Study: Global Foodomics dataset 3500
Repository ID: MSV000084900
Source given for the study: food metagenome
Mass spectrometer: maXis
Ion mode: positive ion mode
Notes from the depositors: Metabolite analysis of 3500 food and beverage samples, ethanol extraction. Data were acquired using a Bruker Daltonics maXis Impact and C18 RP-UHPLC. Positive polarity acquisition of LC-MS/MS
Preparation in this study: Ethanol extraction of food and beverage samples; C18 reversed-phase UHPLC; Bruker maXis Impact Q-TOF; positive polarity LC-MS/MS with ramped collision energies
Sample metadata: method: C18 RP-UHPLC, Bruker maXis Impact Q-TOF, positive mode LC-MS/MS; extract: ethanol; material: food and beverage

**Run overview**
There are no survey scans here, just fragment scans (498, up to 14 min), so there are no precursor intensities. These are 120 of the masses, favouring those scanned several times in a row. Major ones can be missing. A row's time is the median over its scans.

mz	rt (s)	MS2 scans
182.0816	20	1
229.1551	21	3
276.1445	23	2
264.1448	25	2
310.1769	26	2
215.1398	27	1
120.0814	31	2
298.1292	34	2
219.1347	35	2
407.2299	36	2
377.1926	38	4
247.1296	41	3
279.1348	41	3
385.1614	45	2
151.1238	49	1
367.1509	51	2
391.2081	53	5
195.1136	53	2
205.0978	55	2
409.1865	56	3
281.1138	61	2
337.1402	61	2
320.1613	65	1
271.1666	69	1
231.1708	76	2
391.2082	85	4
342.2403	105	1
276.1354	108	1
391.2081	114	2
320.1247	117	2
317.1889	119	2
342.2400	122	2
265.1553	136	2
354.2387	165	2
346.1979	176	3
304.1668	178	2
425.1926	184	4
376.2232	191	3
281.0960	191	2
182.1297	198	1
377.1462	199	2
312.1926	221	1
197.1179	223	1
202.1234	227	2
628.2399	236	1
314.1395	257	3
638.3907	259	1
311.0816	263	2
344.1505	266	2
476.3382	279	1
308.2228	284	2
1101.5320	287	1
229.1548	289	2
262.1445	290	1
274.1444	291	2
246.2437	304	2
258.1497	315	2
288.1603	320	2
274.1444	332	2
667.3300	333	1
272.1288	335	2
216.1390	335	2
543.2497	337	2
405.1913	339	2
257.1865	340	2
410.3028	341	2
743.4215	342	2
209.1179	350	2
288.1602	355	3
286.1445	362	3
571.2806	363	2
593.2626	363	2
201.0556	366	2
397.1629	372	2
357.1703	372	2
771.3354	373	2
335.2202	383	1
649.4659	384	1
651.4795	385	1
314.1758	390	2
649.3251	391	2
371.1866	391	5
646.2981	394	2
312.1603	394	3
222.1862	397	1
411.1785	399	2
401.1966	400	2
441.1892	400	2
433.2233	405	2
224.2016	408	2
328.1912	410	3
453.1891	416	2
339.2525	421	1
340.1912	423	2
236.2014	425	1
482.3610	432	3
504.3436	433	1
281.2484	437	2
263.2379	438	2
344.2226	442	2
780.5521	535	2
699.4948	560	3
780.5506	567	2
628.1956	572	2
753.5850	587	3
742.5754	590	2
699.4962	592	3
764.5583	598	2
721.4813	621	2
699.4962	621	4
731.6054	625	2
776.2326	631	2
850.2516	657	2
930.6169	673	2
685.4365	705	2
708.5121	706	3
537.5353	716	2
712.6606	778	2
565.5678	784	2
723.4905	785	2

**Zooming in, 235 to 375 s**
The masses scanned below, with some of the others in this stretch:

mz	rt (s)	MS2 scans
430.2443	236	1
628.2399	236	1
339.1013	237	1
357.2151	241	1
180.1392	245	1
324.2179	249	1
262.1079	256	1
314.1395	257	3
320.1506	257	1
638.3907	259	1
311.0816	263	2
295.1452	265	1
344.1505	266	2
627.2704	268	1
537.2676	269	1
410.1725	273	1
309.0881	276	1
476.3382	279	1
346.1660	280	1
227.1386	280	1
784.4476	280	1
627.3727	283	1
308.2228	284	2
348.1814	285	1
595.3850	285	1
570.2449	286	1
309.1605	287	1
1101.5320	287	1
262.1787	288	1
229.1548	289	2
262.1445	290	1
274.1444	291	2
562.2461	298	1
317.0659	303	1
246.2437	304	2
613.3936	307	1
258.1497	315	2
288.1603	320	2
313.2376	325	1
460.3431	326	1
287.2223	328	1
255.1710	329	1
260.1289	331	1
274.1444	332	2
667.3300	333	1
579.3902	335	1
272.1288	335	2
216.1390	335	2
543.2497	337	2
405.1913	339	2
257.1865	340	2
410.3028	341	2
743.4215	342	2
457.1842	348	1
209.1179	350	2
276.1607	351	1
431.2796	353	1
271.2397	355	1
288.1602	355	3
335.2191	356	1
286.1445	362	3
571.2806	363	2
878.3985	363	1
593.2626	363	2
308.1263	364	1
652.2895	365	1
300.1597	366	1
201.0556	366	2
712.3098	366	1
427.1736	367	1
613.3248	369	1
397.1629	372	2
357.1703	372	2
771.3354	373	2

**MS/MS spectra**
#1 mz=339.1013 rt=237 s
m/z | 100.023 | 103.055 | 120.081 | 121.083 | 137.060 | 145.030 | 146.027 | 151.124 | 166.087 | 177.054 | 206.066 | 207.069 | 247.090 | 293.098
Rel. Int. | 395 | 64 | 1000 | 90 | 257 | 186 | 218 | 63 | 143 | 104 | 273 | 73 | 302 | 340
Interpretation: C15H19N2O5S+; most likely C15H18N2O5S as [M+H]+. No structure assigned. Estimated probability 0.95. Class: Carboxylic acids and derivatives.
Ranked candidates for C15H18N2O5S [M+H]+: 0.18 CC1(C(=O)O)NC(C(=O)NC(Cc2ccccc2)C(=O)O)CS1 (in silico); 0.03 CC1(C(=O)NC(Cc2ccccc2)C(=O)O)NC(C(=O)O)CS1 (in silico); 0.79 not listed
Assigned peaks: 100.023 C4H6NS+; 103.055 C8H7+; 120.081 C8H10N+; 137.060 C8H9O2+; 146.027 C5H8NO2S+; 151.124 C9H15N2+; 166.087 C9H12NO2+; 177.054 C10H9O3+; 247.090 C13H15N2OS+

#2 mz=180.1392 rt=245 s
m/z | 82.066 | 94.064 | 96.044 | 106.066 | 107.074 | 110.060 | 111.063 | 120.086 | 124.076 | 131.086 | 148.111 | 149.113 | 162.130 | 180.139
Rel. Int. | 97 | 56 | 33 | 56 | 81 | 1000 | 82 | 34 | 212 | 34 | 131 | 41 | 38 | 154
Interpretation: Best ion formula, uncertain: C11H18NO+. Estimated probability 0.85.
Assigned peaks: 82.066 C5H8N+; 106.066 C7H8N+; 110.060 C6H8NO+; 124.076 C7H10NO+; 180.139 C11H18NO+ (precursor)

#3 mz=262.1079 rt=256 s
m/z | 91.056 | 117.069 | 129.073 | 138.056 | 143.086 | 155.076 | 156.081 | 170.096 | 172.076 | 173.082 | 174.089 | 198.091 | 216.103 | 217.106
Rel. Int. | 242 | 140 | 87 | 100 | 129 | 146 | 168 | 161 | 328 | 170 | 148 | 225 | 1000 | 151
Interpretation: C14H16NO4+; most likely C14H15NO4 as [M+H]+. No structure assigned. Estimated probability 0.93.
Assigned peaks: 138.056 C7H8NO2+; 143.086 C11H11+; 156.081 C11H10N+; 172.076 C11H10NO+; 173.082 C8H13O4+; 216.103 C13H14NO2+

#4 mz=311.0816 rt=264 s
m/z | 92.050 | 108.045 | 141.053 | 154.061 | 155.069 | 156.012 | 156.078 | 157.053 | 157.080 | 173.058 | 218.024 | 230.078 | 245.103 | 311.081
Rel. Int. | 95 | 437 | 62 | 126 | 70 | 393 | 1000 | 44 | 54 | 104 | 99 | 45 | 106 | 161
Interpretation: Likely Sulfadimethoxine, COc1cc(NS(=O)(=O)c2ccc(N)cc2)nc(OC)n1 (C12H14N4O4S, [M+H]+). Estimated probability 0.79. Class: Benzene and substituted derivatives.
Ranked candidates for C12H14N4O4S [M+H]+: 0.79 Sulfadimethoxine, COc1cc(NS(=O)(=O)c2ccc(N)cc2)nc(OC)n1; 0.09 sulphamoprine, COc1cc(OC)nc(NS(=O)(=O)c2ccc(N)cc2)n1; 0.05 Sulfadoxine, COc1ncnc(NS(=O)(=O)c2ccc(N)cc2)c1OC; 0.07 not listed
Assigned peaks: 92.050 C6H6N+ from *c1ccc(N)cc1; 108.045 C6H6NO+; 154.061 C6H8N3O2+ from *Nc1cc(OC)nc(OC)n1; 156.012 C6H6NO2S+ from *S(=O)(=O)c1ccc(N)cc1; 156.078 C6H10N3O2+ from *Nc1cc(OC)nc(OC)n1; 173.058 C9H7N3O+•; 218.024 C6H8N3O4S+ from *S(=O)(=O)Nc1cc(OC)nc(OC)n1; 311.081 C12H15N4O4S+ (precursor)

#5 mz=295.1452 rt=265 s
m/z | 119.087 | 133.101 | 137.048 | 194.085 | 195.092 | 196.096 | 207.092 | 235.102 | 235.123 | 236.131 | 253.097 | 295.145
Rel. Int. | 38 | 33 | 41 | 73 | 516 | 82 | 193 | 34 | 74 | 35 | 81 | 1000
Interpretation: C18H19N2O2+; most likely C18H18N2O2 as [M+H]+. No structure assigned. Estimated probability 0.93.
Ranked candidates for C18H18N2O2 [M+H]+: 0.28 2-(acridin-9-ylamino)-3-methylbutanoic acid, CC(C)C(Nc1c2ccccc2nc2ccccc12)C(=O)O; 0.72 not listed
Assigned peaks: 119.087 C9H11+; 133.101 C10H13+; 194.085 C13H10N2+•; 195.092 C13H11N2+; 207.092 C14H11N2+; 235.123 C16H15N2+; 253.097 C15H13N2O2+; 295.145 C18H19N2O2+ (precursor)

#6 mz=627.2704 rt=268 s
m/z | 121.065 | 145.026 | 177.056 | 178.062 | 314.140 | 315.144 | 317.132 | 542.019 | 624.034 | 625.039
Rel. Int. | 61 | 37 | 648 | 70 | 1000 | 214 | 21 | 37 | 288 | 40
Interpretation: The ion is C36H39N2O8+. Estimated probability 1.00.
Assigned peaks: 121.065 C8H9O+; 177.056 C10H9O3+; 314.140 C18H20NO4+

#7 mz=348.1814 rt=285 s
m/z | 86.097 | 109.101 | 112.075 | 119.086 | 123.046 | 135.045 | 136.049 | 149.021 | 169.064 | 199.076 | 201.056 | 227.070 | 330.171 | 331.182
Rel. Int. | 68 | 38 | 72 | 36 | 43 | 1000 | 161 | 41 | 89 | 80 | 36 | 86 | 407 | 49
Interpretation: C19H26NO5+; most likely C19H25NO5 as [M+H]+. No structure assigned. Estimated probability 0.99. Class: Benzodioxoles.
Ranked candidates for C19H25NO5 [M+H]+: 0.18 O=C(C=CCCC(O)C(O)c1ccc2c(c1)OCO2)N1CCCCC1 (in silico); 0.82 not listed
Assigned peaks: 86.097 C5H12N+; 112.075 C6H10NO+; 135.045 C8H7O2+; 199.076 C13H11O2+; 330.171 C19H24NO4+

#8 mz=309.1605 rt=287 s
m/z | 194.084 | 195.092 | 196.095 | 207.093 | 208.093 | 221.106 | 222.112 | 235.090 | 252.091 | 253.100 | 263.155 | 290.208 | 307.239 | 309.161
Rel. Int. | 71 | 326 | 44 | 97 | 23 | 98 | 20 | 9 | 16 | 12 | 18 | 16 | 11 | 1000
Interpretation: C19H21N2O2+; most likely C19H20N2O2 as [M+H]+. No structure assigned. Estimated probability 0.94.
Ranked candidates for C19H20N2O2 [M+H]+: 0.19 6-(acridin-9-ylamino)hexanoic acid, O=C(O)CCCCCNc1c2ccccc2nc2ccccc12; 0.05 5-(2-methyl-3-pyridin-3-ylindol-1-yl)pentanoic acid, Cc1c(-c2cccnc2)c2ccccc2n1CCCCC(=O)O; 0.04 5-(acridin-9-ylamino)pentyl formate, O=COCCCCCNc1c2ccccc2nc2ccccc12; 0.72 not listed
Assigned peaks: 194.084 C13H10N2+•; 195.092 C13H11N2+; 207.093 C14H11N2+; 263.155 C18H19N2+; 309.161 C19H21N2O2+ (precursor)

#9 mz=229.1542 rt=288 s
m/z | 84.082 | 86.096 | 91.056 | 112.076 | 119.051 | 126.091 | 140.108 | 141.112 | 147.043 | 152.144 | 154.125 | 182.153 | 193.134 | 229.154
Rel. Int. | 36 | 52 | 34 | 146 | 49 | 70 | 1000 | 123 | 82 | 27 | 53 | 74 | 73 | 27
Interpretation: Low-mass fragments fit 140.108 C8H14NO+, 112.076 C6H10NO+, 86.096 C5H12N+. No confident formula. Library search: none.

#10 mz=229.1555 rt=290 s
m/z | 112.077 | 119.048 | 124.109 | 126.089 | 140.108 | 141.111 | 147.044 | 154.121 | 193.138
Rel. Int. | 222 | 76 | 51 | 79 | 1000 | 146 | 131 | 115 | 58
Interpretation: Best ion formula, uncertain: C11H21N2O3+. Possibly formed in the source. Estimated probability 0.59.
Assigned peaks: 140.108 C8H14NO+

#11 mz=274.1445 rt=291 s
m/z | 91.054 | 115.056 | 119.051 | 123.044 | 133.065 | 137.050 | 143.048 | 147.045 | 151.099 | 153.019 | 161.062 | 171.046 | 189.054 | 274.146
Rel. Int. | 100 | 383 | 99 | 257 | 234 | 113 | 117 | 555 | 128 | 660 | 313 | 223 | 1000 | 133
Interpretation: Low-mass fragments fit 123.044 C7H7O2+, 91.054 C7H7+. No confident formula. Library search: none.

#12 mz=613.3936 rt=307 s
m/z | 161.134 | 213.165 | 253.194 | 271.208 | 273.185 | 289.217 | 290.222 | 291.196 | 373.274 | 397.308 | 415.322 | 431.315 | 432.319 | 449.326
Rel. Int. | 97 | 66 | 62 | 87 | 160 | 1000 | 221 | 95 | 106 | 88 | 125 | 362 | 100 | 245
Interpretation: Best ion formula, uncertain: C33H57O10+. Estimated probability 0.60.
Assigned peaks: 161.134 C12H17+; 213.165 C16H21+; 273.185 C18H25O2+; 289.217 C19H29O2+; 291.196 C18H27O3+; 373.274 C24H37O3+; 415.322 C27H43O3+

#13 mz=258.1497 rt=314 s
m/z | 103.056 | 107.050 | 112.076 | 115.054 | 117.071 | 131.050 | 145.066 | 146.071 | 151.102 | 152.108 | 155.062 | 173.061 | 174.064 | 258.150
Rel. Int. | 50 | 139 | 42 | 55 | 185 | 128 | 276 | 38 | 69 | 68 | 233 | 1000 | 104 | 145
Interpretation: The ion is C16H20NO2+. Estimated probability 1.00.
Assigned peaks: 107.050 C7H7O+; 112.076 C6H10NO+; 115.054 C9H7+; 117.071 C9H9+; 131.050 C9H7O+; 145.066 C10H9O+; 152.108 C9H14NO+; 173.061 C11H9O2+; 258.150 C16H20NO2+ (precursor)

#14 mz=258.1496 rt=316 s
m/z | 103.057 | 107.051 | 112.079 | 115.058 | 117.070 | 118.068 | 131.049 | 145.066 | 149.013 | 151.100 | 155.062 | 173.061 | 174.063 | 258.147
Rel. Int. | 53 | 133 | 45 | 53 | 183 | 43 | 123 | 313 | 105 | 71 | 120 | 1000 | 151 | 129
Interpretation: Best ion formula, uncertain: C16H20NO2+. A better scan would help confirm this. Estimated probability 0.86.
Assigned peaks: 117.070 C9H9+; 131.049 C9H7O+; 145.066 C10H9O+; 173.061 C11H9O2+; 258.147 C16H20NO2+ (precursor)

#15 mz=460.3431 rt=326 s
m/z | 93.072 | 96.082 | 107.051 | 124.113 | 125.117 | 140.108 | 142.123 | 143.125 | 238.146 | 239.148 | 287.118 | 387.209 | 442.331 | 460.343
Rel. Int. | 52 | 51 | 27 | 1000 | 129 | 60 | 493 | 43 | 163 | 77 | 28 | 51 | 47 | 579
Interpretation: Candidate ion formulas, none certain: C28H46NO4+ 0.93. If C28H46NO4+: assigned product ions: 238.146 C13H20NO3+, 142.123 C8H16NO+, 140.108 C8H14NO+, 124.113 C8H14N+, 96.082 C6H10N+. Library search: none.

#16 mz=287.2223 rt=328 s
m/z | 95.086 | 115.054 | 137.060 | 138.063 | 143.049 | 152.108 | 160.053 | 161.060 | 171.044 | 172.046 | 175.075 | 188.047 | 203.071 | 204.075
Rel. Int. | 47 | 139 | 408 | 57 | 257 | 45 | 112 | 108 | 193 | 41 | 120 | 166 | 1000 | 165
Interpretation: The ion is C16H31O4+. Some main peaks are unassigned, so the spectrum may be mixed.

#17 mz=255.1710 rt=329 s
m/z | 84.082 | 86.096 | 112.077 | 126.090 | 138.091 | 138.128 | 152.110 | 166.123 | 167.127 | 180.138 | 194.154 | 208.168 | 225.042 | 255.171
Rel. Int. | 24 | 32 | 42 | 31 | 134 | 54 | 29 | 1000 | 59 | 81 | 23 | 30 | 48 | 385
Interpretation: Best ion formula, uncertain: C13H23N2O3+. Estimated probability 0.70.
Assigned peaks: 138.091 C8H12NO+; 138.128 C9H16N+; 166.123 C10H16NO+; 180.138 C11H18NO+; 255.171 C13H23N2O3+ (precursor)

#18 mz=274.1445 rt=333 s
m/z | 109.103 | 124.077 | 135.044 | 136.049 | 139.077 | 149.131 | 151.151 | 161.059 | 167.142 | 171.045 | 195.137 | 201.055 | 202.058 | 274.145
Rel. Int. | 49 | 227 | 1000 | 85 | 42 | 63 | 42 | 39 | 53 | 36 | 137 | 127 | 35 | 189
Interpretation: [M+H]+ of C16H19NO3; probably Piperlonguminine, CC(C)CNC(=O)C=CC=Cc1ccc2c(c1)OCO2 or a near isomer. Estimated probability 0.80. Class: Benzodioxoles. A better scan would help confirm this.
Ranked candidates for C16H19NO3 [M+H]+: 0.47 Piperlonguminine, CC(C)CNC(=O)C=CC=Cc1ccc2c(c1)OCO2; 0.04 5-(1,3-benzodioxol-5-yl)-N-butan-2-ylpenta-2,4-dienamide, CCC(C)NC(=O)C=CC=Cc1ccc2c(c1)OCO2; 0.49 not listed
Assigned peaks: 124.077 C7H10NO+; 135.044 C8H7O2+; 139.077 C8H11O2+; 201.055 C12H9O3+; 274.145 C16H20NO3+ (precursor)

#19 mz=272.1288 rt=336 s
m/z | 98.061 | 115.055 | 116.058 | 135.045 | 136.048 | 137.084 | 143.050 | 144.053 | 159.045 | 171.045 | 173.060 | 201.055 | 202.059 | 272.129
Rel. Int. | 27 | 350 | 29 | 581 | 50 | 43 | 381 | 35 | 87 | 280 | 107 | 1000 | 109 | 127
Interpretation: Level 2: Piperyline | C16H17NO3 | [M+H]+ | O=C(C=CC=Cc1ccc2c(c1)OCO2)N1CCCC1 No standard was run, so an isomer is possible. (Organoheterocyclic compounds > Benzodioxoles).
Assigned peaks: 98.061 C5H8NO+ from *C(=O)N1CCCC1; 115.055 C9H7+; 135.045 C8H7O2+; 143.050 C10H7O+; 159.045 C10H7O2+; 171.045 C11H7O2+; 173.060 C11H9O2+ from *C=CC=Cc1ccc2c(c1)OCO2; 201.055 C12H9O3+ from *C(=O)C=CC=Cc1ccc2c(c1)OCO2; 272.129 C16H18NO3+ (precursor)

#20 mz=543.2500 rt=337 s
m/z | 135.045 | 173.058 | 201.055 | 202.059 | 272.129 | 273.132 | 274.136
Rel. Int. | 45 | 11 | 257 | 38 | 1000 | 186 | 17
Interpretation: Comes out with scan 19, and the two masses fit one molecule, C16H17NO3, as [M+H]+ there and [2M+H]+ here. The ion is then C32H35N2O6+.
Assigned peaks: 135.045 C8H7O2+; 201.055 C12H9O3+; 272.129 C16H18NO3+

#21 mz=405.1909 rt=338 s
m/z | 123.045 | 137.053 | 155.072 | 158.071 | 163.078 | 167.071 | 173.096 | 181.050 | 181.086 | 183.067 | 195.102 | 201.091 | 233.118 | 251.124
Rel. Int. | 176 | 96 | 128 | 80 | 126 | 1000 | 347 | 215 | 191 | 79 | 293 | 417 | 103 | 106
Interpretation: C22H28O7, seen as [M+H]+. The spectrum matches Fragransin B2, CC1C(c2cc(OC)c(O)c(OC)c2)OC(c2cc(OC)c(O)c(OC)c2)C1C (MSI level 2). Class: Lignans, neolignans and related compounds / Furanoid lignans.
Assigned peaks: 123.045 C7H7O2+; 155.072 C8H11O3+ from *c1cc(OC)c(O)c(OC)c1; 167.071 C9H11O3+; 173.096 C12H13O+; 181.050 C9H9O4+; 181.086 C10H13O3+; 195.102 C11H15O3+; 201.091 C13H13O2+; 233.118 C14H17O3+

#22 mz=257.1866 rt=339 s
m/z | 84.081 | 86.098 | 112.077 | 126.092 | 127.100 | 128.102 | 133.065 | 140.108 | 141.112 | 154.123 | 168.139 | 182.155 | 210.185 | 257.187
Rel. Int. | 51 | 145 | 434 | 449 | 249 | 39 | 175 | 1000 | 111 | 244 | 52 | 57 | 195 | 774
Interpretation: C13H25N2O3+; most likely C13H24N2O3 as [M+H]+. No structure assigned. Estimated probability 0.97.
Assigned peaks: 84.081 C5H10N+; 86.098 C5H12N+; 112.077 C6H10NO+; 126.092 C7H12NO+; 133.065 C9H9O+; 140.108 C8H14NO+; 154.123 C9H16NO+; 168.139 C10H18NO+; 182.155 C11H20NO+; 257.187 C13H25N2O3+ (precursor)

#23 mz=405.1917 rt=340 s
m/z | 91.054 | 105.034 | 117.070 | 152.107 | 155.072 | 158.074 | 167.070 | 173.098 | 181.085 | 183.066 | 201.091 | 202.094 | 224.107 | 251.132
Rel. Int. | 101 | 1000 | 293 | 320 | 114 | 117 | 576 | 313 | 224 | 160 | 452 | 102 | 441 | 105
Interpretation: [M+H]+ of C22H28O7; probably Fragransin B2, COc1cc(C2OC(c3cc(OC)c(O)c(OC)c3)C(C)C2C)cc(OC)c1O or a near isomer. Estimated probability 0.76. Class: Furanoid lignans.
Ranked candidates for C22H28O7 [M+H]+: 0.47 Fragransin B2, COc1cc(C2OC(c3cc(OC)c(O)c(OC)c3)C(C)C2C)cc(OC)c1O; 0.53 not listed
Assigned peaks: 91.054 C7H7+; 105.034 C7H5O+; 117.070 C9H9+; 158.074 C11H10O+•; 167.070 C9H11O3+; 183.066 C9H11O4+; 201.091 C13H13O2+

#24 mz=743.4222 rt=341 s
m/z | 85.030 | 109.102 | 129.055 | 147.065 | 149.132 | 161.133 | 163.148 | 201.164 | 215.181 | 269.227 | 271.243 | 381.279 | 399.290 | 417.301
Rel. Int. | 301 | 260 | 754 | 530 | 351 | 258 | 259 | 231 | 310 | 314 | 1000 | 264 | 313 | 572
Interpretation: C38H63O14+; most likely C38H62O14 as [M+H]+. No structure assigned. Estimated probability 0.77. Class: Prenol lipids.
Assigned peaks: 109.102 C8H13+; 129.055 C6H9O3+; 147.065 C6H11O4+; 161.133 C12H17+; 163.148 C12H19+; 201.164 C15H21+; 215.181 C16H23+; 269.227 C20H29+; 271.243 C20H31+; 399.290 C26H39O3+; 417.301 C26H41O4+

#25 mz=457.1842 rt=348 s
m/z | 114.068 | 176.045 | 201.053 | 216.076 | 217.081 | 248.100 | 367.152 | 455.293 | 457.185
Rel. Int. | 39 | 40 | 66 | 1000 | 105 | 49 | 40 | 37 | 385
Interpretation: Best ion formula, uncertain: C23H30NaO8+. Estimated probability 0.51.
Ranked candidates for C23H30O8 [M+Na]+: 0.14 C=CCc1cc(OC)c(OC(c2cc(OC)c(OC)c(OC)c2)C(O)CO)c(OC)c1; 0.04 C=CCc1cc(OC)c(OC(C)C(O)c2cc(OC)c(OC)c(OC)c2O)c(OC)c1 (in silico); 0.03 C=CCc1cc(OC)c(OC(CO)C(O)c2cc(OC)c(OC)c(OC)c2)c(OC)c1; 0.79 not listed
Assigned peaks: 201.053 C10H10NaO3+; 216.076 C11H13NaO3+•; 457.185 C23H30NaO8+ (precursor)

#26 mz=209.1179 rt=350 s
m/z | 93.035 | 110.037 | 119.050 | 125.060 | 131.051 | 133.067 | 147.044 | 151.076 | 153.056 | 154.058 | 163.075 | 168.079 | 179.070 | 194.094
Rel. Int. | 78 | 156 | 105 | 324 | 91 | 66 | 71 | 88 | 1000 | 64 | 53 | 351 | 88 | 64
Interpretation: The ion is C12H17O3+. Estimated probability 1.00. Class: Phenol ethers.
Assigned peaks: 110.037 C6H6O2+•; 119.050 C8H7O+; 125.060 C7H9O2+; 131.051 C9H7O+; 147.044 C9H7O2+; 151.076 C9H11O2+; 153.056 C8H9O3+; 168.079 C9H12O3+•

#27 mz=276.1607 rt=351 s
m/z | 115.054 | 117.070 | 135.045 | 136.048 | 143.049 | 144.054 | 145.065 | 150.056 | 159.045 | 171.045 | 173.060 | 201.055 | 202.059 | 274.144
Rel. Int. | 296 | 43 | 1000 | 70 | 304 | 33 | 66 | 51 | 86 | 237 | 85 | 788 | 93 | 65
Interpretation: The ion is C16H22NO3+. Estimated probability 1.00. Class: Benzodioxoles.
Assigned peaks: 115.054 C9H7+; 117.070 C9H9+; 135.045 C8H7O2+; 143.049 C10H7O+; 145.065 C10H9O+; 150.056 C8H8NO2+; 159.045 C10H7O2+; 173.060 C11H9O2+

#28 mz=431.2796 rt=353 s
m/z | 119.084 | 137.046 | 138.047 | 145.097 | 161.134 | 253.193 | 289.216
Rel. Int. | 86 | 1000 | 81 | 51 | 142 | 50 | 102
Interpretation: Low-mass fragments fit 161.134 C12H17+, 145.097 C6H13N2O2+. No confident formula. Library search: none.

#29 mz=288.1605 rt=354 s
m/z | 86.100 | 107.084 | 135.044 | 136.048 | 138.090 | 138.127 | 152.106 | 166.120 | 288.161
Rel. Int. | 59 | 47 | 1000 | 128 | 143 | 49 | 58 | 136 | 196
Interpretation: Best ion formula, uncertain: C17H22NO3+. A better scan would help confirm this. Estimated probability 0.78.
Assigned peaks: 135.044 C8H7O2+; 288.161 C17H22NO3+ (precursor)

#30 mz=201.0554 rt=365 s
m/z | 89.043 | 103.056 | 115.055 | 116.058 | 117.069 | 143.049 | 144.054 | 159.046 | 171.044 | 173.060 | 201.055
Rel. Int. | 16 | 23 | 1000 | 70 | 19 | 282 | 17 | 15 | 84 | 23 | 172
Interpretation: Best ion formula, uncertain: C12H9O3+. Possibly formed in the source. Estimated probability 0.61.
Assigned peaks: 115.055 C9H7+; 171.044 C11H7O2+; 201.055 C12H9O3+ (precursor)

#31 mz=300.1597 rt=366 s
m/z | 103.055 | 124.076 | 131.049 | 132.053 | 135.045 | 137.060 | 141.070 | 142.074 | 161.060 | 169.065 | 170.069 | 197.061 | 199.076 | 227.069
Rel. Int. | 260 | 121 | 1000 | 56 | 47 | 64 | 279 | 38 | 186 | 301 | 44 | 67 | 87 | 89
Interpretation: C18H22NO3+; most likely C18H21NO3 as [M+H]+. No structure assigned. Estimated probability 0.99. Class: Benzodioxoles.
Assigned peaks: 103.055 C8H7+; 124.076 C7H10NO+; 131.049 C9H7O+; 135.045 C8H7O2+; 137.060 C8H9O2+; 141.070 C11H9+; 161.060 C10H9O2+; 169.065 C12H9O+; 197.061 C13H9O2+; 199.076 C13H11O2+

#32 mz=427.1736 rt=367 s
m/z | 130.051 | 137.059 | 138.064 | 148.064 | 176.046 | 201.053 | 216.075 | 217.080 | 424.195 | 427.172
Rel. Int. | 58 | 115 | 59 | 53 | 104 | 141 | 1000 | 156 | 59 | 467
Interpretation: The ion is C22H28NaO7+. A better scan would help confirm this.

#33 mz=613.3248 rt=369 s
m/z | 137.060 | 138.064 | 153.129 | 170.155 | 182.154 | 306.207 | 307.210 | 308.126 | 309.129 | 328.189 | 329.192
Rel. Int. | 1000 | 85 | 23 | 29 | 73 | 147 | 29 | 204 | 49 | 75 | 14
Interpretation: Candidate ion formulas, none certain: C32H45N4O8+ 0.12. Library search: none.

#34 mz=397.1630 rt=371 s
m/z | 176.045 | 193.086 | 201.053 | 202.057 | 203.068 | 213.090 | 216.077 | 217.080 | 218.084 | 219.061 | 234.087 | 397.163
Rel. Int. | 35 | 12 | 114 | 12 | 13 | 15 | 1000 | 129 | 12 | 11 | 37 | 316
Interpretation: [M+Na]+, C21H26O6, C=CCc1cc(OC)c(OC(C)C(O)c2ccc(O)c(OC)c2)c(OC)c1, 4-[2-(2,6-dimethoxy-4-prop-2-enylphenoxy)-1-hydroxypropyl]-2-methoxyphenol [level 2]. Belongs to Lignans, neolignans and related compounds.
Assigned peaks: 201.053 C10H10NaO3+; 203.068 C10H12NaO3+; 213.090 C12H14NaO2+; 216.077 C11H13NaO3+•; 397.163 C21H26NaO6+ (precursor)

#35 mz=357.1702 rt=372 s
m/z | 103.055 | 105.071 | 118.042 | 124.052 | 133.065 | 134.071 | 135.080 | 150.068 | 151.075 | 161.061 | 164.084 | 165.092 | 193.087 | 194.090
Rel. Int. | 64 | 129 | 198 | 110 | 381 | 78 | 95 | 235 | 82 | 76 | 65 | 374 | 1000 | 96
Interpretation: Neutral formula C21H26O6 ([M+H-H2O]+); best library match 4-[2-(2,6-dimethoxy-4-prop-2-enylphenoxy)-1-hydroxypropyl]-2-methoxyphenol, SMILES O(c1c(OC)cc(CC=C)cc1OC)C(C)C(O)c1ccc(O)c(OC)c1. Compound class: Lignans, neolignans and related compounds.
Assigned peaks: 103.055 C8H7+; 105.071 C8H9+; 118.042 C8H6O+•; 124.052 C7H8O2+•; 133.065 C9H9O+; 135.080 C9H11O+; 150.068 C9H10O2+•; 161.061 C10H9O2+; 165.092 C10H13O2+; 193.087 C11H13O3+ from *Oc1c(OC)cc(CC=C)cc1OC

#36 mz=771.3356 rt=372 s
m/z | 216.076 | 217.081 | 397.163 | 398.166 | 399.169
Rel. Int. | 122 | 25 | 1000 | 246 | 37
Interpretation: Comes out with scan 34, and the two masses fit one molecule, C21H26O6, as [M+Na]+ there and [2M+Na]+ here. That would make the ion C42H52NaO12+.
Assigned peaks: 216.076 C11H13NaO3+•; 397.163 C21H26NaO6+

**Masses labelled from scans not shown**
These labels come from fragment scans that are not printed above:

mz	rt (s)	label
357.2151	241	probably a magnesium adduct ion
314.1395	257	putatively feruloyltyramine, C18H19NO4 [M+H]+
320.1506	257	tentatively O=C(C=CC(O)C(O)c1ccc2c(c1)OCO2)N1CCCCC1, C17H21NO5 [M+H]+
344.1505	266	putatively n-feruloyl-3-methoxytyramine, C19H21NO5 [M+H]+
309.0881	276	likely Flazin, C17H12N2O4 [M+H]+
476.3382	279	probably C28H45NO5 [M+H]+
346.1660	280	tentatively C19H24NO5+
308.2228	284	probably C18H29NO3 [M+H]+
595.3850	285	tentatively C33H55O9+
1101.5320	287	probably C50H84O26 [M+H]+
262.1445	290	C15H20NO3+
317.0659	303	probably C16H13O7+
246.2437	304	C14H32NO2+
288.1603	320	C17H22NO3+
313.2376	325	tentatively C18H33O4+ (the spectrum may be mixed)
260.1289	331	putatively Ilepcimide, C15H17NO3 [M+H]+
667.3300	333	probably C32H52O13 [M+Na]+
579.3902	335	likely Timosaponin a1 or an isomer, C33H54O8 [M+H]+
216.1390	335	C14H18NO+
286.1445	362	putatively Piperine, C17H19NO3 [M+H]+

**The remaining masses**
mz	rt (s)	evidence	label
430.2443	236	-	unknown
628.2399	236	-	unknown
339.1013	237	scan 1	probably C15H18N2O5S [M+H]+
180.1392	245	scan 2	tentatively C11H18NO+
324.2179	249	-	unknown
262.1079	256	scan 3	probably C14H15NO4 [M+H]+
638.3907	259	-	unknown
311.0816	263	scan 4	likely Sulfadimethoxine, C12H14N4O4S [M+H]+, often an added standard
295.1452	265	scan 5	probably C18H18N2O2 [M+H]+
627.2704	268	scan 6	C36H39N2O8+
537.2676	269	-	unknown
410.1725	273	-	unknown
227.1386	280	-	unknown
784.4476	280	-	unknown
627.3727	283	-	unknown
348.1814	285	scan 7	probably C19H25NO5 [M+H]+
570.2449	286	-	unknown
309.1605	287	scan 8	probably C19H20N2O2 [M+H]+
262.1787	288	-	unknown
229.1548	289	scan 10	tentatively C11H21N2O3+
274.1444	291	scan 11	unknown
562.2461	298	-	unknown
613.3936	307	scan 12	tentatively C33H57O10+
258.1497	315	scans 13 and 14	C16H20NO2+
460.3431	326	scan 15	unknown
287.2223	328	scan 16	probably C16H31O4+ (the spectrum may be mixed)
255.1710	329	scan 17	tentatively C13H23N2O3+
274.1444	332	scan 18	likely Piperlonguminine or an isomer, C16H19NO3 [M+H]+
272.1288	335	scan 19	putatively Piperyline, C16H17NO3 [M+H]+
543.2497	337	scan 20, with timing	probably [2M+H]+ of the molecule that gives 272.1288 (putatively Piperyline)
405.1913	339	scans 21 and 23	putatively Fragransin B2, C22H28O7 [M+H]+
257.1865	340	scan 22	probably C13H24N2O3 [M+H]+
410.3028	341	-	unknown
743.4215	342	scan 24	probably C38H62O14 [M+H]+
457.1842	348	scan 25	tentatively C23H30NaO8+
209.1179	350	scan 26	C12H17O3+
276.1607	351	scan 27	C16H22NO3+
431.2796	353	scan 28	unknown
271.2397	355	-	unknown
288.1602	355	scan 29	tentatively C17H22NO3+
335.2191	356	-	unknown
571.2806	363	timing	probably [2M+H]+ of the molecule that gives 286.1445 (putatively Piperine)
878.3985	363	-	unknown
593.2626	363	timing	probably [2M+Na]+ of the molecule that gives 286.1445 (putatively Piperine)
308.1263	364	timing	probably [M+Na]+ of the molecule that gives 286.1445 (putatively Piperine)
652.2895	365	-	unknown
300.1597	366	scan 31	probably C18H21NO3 [M+H]+
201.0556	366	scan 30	tentatively C12H9O3+
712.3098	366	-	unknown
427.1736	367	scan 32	probably C22H28NaO7+
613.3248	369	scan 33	unknown
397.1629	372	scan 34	putatively 4-[2-(2,6-dimethoxy-4-prop-2-enylphenoxy)-1-hydroxypropyl]-2-methoxyphenol, C21H26O6 [M+Na]+
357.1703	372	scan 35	putatively 4-[2-(2,6-dimethoxy-4-prop-2-enylphenoxy)-1-hydroxypropyl]-2-methoxyphenol, C21H26O6 [M+H-H2O]+
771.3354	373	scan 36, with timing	probably [2M+Na]+ of the molecule that gives 397.1629 (C21H26O6)

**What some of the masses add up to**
- At 335 s, 2 masses probably come from one molecule, putatively Piperyline (C16H17NO3): 272.1288 [M+H]+ and 543.2497 [2M+H]+.
- At 362 s, 4 masses probably come from one molecule, putatively Piperine (C17H19NO3): 286.1445 [M+H]+, 308.1263 [M+Na]+, 571.2806 [2M+H]+ and 593.2626 [2M+Na]+.
- At 372 s, 2 masses probably come from one molecule, putatively 4-[2-(2,6-dimethoxy-4-prop-2-enylphenoxy)-1-hydroxypropyl]-2-methoxyphenol (C21H26O6): 397.1629 [M+Na]+ and 771.3354 [2M+Na]+.